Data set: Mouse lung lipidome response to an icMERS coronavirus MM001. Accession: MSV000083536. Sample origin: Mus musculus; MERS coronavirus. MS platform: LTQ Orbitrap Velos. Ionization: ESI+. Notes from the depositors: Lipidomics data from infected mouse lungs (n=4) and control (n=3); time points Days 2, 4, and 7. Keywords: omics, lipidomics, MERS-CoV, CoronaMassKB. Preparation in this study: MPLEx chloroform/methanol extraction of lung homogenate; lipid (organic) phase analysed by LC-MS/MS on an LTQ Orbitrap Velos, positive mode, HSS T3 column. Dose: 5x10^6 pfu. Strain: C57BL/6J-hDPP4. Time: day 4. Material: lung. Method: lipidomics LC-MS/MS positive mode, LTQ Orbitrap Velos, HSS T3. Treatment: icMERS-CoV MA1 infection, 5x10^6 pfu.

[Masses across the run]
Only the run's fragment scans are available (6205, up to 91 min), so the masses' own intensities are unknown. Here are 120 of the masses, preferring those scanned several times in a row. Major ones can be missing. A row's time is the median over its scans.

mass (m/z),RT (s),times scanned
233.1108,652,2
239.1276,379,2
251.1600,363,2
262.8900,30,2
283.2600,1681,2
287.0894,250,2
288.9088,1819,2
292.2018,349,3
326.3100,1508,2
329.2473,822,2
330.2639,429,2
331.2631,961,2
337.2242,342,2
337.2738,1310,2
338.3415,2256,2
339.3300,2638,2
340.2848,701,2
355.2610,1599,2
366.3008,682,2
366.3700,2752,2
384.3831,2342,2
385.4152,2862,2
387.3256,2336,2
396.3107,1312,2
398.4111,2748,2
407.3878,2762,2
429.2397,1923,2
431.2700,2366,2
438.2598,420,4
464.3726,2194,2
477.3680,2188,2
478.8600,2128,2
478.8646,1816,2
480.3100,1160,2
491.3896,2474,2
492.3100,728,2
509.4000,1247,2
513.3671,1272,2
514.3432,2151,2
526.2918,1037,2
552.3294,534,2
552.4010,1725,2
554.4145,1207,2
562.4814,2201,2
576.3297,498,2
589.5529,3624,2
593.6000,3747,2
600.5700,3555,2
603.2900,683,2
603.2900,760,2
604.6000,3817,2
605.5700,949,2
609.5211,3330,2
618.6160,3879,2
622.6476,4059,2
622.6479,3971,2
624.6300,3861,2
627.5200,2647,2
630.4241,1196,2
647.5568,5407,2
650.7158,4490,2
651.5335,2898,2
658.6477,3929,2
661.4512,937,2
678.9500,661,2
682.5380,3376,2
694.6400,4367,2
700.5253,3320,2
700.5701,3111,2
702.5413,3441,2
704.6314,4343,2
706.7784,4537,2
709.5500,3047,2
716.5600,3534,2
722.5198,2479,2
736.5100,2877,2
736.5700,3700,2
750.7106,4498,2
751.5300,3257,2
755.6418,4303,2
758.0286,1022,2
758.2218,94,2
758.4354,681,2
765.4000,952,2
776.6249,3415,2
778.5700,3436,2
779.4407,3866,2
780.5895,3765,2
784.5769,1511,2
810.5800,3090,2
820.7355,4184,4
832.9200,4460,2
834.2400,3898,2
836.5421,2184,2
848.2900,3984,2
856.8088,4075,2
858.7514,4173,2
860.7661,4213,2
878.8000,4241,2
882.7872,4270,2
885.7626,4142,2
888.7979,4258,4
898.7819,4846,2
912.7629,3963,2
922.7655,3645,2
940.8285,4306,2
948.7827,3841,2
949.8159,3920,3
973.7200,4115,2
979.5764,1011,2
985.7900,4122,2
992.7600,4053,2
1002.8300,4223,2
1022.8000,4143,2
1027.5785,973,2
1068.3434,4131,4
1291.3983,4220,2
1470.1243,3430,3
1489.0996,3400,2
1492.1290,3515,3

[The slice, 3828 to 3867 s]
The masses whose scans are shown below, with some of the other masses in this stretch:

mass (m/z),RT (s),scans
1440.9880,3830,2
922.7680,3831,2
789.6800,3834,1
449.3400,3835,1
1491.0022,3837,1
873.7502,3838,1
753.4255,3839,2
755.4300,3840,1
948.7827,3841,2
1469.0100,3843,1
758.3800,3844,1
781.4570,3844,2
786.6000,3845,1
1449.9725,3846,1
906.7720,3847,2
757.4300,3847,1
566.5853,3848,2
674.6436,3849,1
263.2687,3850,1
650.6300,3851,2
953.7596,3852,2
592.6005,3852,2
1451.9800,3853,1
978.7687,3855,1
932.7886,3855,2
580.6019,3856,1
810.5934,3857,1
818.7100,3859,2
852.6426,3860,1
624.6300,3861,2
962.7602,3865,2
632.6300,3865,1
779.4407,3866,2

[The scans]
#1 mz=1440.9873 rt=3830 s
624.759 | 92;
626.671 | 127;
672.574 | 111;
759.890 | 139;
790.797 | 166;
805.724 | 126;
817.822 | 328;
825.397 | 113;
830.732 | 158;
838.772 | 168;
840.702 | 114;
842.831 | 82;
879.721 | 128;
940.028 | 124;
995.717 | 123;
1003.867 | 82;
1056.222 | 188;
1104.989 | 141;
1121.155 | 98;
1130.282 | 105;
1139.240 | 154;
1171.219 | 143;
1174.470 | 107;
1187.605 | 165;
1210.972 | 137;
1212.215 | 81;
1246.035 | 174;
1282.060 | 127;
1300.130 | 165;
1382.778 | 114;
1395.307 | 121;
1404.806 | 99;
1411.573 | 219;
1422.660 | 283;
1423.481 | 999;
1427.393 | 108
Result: Tentative composition C79H144NO17P2+. Much of the strong signal is not assigned to this ion.

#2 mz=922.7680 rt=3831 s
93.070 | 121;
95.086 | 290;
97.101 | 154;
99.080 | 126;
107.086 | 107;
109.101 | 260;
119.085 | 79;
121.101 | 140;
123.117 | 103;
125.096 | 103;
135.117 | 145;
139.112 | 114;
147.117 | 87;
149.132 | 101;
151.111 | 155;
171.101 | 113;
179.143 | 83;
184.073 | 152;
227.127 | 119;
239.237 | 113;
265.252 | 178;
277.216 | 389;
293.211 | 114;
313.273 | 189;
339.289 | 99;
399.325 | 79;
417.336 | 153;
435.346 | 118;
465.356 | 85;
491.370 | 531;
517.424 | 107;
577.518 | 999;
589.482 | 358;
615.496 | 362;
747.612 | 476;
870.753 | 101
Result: Low-mass fragments fit 149.132 C11H17+, 147.117 C11H15+, 135.117 C10H15+, 123.117 C9H15+, 121.101 C9H13+, 119.085 C9H11+, 109.101 C8H13+, 107.086 C8H11+, 97.101 C7H13+, 95.086 C7H11+, 93.070 C7H9+.

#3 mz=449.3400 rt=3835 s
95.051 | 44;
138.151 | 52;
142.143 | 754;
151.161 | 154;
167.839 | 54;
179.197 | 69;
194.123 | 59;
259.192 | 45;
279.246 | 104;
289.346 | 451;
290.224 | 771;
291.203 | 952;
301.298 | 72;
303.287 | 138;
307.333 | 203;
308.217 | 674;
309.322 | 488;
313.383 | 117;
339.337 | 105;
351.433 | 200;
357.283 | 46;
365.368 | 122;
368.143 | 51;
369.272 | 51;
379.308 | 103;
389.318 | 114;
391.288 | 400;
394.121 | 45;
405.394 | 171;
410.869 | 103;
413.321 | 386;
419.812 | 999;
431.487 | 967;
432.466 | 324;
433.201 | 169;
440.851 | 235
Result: Losses from the precursor: 2 H2O to 413.321, C2H4O2 to 389.318.

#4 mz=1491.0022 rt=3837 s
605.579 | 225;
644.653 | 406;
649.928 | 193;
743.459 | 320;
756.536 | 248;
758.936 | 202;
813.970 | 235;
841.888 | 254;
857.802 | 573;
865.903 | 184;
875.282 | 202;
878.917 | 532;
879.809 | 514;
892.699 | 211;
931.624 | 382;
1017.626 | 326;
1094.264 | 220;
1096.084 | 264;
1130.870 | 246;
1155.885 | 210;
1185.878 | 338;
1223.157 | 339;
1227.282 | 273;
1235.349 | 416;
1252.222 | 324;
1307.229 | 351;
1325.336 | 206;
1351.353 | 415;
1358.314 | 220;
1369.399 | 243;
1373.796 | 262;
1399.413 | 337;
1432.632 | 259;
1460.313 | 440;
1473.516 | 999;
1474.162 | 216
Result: Tentative composition C83H146NO17P2+. Much of the strong signal is not assigned to this ion.

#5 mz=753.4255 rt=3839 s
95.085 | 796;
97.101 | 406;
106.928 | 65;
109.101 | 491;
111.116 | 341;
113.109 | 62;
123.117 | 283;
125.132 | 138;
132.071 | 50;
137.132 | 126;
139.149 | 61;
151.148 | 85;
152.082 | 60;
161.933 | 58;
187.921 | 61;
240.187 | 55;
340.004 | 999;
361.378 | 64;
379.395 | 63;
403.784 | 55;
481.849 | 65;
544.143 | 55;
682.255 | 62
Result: Low-mass fragments fit 151.148 C11H19+, 139.149 C10H19+, 125.132 C9H17+, 123.117 C9H15+, 111.116 C8H15+, 109.101 C8H13+, 97.101 C7H13+, 95.085 C7H11+.

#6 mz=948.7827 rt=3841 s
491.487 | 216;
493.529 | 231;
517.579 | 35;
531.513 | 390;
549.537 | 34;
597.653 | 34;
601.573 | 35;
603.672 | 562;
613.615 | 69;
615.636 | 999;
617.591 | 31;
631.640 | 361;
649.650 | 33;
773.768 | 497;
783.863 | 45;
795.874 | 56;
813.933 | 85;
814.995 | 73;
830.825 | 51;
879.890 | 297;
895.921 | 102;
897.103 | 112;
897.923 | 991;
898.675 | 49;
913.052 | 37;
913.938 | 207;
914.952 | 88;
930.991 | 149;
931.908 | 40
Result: Ion formula C57H106NO9+; adduct and structure open. A better scan would help confirm this.

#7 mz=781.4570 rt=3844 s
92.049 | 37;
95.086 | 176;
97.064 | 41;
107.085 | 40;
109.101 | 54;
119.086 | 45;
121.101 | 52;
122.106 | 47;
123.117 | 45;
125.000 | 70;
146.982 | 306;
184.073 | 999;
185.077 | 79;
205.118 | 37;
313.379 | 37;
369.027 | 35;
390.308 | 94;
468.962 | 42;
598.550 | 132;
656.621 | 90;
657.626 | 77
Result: Low-mass fragments fit 121.101 C9H13+, 109.101 C8H13+, 95.086 C7H11+.

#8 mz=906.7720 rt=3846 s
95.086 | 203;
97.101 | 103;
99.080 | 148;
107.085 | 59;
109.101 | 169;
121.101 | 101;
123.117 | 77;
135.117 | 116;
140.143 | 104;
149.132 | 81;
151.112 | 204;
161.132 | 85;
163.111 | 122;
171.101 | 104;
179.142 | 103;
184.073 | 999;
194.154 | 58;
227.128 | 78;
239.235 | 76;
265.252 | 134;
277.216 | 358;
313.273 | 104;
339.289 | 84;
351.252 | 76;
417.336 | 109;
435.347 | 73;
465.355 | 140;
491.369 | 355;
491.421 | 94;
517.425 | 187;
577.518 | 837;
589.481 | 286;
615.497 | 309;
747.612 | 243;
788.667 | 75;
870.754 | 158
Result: Losses from the precursor: 2 H2O to 870.754. Low-mass fragments fit 161.132 C12H17+, 149.132 C11H17+, 140.143 C9H18N+, 135.117 C10H15+, 123.117 C9H15+, 121.101 C9H13+, 109.101 C8H13+, 107.085 C8H11+, 97.101 C7H13+, 95.086 C7H11+.

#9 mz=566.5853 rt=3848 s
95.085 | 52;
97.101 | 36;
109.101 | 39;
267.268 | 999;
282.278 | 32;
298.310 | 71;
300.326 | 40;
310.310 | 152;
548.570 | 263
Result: C37H76NO2+; most likely C37H75NO2 as [M+H]+. No structure assigned. Confidence 0.90.
Peaks: 95.085 C7H11+; 267.268 C18H35O+; 298.310 C19H40NO+; 300.326 C19H42NO+; 310.310 C20H40NO+

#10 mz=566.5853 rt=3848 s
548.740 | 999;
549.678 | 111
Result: Ion formula C37H76NO2+; adduct and structure open. A better scan would help confirm this. Much of the strong signal is not assigned to this ion.

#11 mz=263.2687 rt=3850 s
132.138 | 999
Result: Tentative composition C14H35N2O2+. Confidence 0.74.
Peaks: 132.138 C7H18NO+

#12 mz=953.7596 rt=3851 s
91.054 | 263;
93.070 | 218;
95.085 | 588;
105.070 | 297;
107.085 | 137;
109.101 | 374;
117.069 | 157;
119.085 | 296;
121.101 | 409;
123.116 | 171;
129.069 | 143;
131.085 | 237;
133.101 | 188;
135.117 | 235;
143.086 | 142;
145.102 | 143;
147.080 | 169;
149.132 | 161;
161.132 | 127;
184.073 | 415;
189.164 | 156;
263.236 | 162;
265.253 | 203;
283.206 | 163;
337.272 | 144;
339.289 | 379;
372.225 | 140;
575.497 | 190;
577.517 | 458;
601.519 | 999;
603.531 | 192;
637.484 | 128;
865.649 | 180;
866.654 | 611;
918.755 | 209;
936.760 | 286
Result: Low-mass fragments fit 161.132 C12H17+, 149.132 C11H17+, 145.102 C11H13+, 143.086 C11H11+, 135.117 C10H15+, 133.101 C10H13+, 123.116 C9H15+, 121.101 C9H13+, 119.085 C9H11+, 117.069 C9H9+, 109.101 C8H13+, 107.085 C8H11+, 105.070 C8H9+, 95.085 C7H11+, 93.070 C7H9+, 91.054 C7H7+.

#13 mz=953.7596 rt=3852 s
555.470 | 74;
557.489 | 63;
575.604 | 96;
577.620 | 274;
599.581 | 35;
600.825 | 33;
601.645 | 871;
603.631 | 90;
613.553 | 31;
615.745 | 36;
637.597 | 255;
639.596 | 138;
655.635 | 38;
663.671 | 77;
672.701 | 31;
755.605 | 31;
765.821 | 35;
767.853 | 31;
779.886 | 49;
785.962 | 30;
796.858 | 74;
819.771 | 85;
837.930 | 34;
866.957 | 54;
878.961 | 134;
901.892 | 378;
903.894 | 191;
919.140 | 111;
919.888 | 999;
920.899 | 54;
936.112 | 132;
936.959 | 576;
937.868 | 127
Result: Tentative composition C63H101O6+. A better scan would help confirm this. Much of the strong signal is not assigned to this ion.

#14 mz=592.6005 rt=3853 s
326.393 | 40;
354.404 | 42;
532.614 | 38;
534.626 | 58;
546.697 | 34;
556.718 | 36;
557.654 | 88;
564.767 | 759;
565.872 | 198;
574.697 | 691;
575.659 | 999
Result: Ion formula C39H78NO2+; adduct and structure open. A better scan would help confirm this.

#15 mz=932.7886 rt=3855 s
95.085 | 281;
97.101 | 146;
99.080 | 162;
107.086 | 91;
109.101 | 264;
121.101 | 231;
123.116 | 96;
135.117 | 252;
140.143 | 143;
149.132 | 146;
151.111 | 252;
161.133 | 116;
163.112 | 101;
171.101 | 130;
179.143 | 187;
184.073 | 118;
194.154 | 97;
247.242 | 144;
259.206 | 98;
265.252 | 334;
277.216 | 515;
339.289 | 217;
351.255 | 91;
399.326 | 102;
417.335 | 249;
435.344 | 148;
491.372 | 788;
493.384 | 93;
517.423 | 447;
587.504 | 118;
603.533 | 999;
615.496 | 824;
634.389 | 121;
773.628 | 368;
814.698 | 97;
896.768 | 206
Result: Tentative composition C57H106NO8+. Confidence 0.89.
Peaks: 95.085 C7H11+; 97.101 C7H13+; 99.080 C6H11O+; 107.086 C8H11+; 109.101 C8H13+; 121.101 C9H13+; 123.116 C9H15+; 135.117 C10H15+; 149.132 C11H17+; 151.111 C10H15O+; 161.133 C12H17+; 163.112 C11H15O+; 171.101 C9H15O3+; 179.143 C12H19O+; 194.154 C12H20NO+; 247.242 C18H31+; 259.206 C18H27O+; 265.252 C18H33O+; 277.216 C18H29O2+; 339.289 C21H39O3+; 351.255 C21H35O4+; 399.326 C27H43O2+; 417.335 C27H45O3+; 435.344 C27H47O4+; 491.372 C30H51O5+; 493.384 C37H49+; 517.423 C33H57O4+; 587.504 C38H67O4+; 603.533 C39H71O4+; 615.496 C39H67O5+; 773.628 C48H85O7+; 896.768 C57H102NO6+ loss of 2 H2O

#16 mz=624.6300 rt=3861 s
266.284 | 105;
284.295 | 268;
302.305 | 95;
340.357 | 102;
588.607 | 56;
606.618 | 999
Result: Lipid Cer 40:0;O2 (C40H81NO3, [M+H]+), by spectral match. Belongs to ceramide.
Peaks: 266.284 C18H36N+; 284.295 C18H38NO+; 302.305 C18H40NO2+; 340.357 C22H46NO+; 588.607 C40H78NO+ loss of 2 H2O; 606.618 C40H80NO2+ loss of H2O

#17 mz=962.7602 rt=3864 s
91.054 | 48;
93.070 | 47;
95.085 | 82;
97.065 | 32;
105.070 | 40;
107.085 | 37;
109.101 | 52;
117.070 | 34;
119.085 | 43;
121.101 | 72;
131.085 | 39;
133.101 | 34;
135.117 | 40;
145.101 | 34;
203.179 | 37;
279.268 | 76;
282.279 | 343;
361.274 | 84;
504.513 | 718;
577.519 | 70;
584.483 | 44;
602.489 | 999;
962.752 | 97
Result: Low-mass fragments fit 121.101 C9H13+, 109.101 C8H13+, 95.085 C7H11+.

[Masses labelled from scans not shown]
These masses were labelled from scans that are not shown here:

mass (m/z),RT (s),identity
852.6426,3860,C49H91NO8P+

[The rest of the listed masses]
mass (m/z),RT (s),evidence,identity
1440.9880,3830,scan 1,tentatively C79H144NO17P2+ (the spectrum may be mixed)
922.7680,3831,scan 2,not assigned
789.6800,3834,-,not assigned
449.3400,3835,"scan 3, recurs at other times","not assigned (perhaps background, or a peak's tail)"
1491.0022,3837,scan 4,tentatively C83H146NO17P2+ (the spectrum may be mixed)
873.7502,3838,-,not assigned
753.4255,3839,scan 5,not assigned
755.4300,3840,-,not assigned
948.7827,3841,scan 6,probably C57H106NO9+
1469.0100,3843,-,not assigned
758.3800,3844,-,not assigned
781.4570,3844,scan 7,not assigned
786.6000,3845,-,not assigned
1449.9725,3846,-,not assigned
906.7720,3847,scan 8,not assigned
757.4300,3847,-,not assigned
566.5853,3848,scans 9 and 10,probably C37H75NO2 [M+H]+
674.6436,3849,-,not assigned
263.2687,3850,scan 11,tentatively C14H35N2O2+
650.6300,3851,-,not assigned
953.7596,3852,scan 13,tentatively C63H101O6+ (the spectrum may be mixed)
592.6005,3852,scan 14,probably C39H78NO2+
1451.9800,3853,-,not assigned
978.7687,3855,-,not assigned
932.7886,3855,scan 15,tentatively C57H106NO8+
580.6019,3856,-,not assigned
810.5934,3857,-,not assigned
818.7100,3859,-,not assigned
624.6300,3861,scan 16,"putatively Cer 40:0;O2, C40H81NO3 [M+H]+"
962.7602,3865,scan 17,not assigned
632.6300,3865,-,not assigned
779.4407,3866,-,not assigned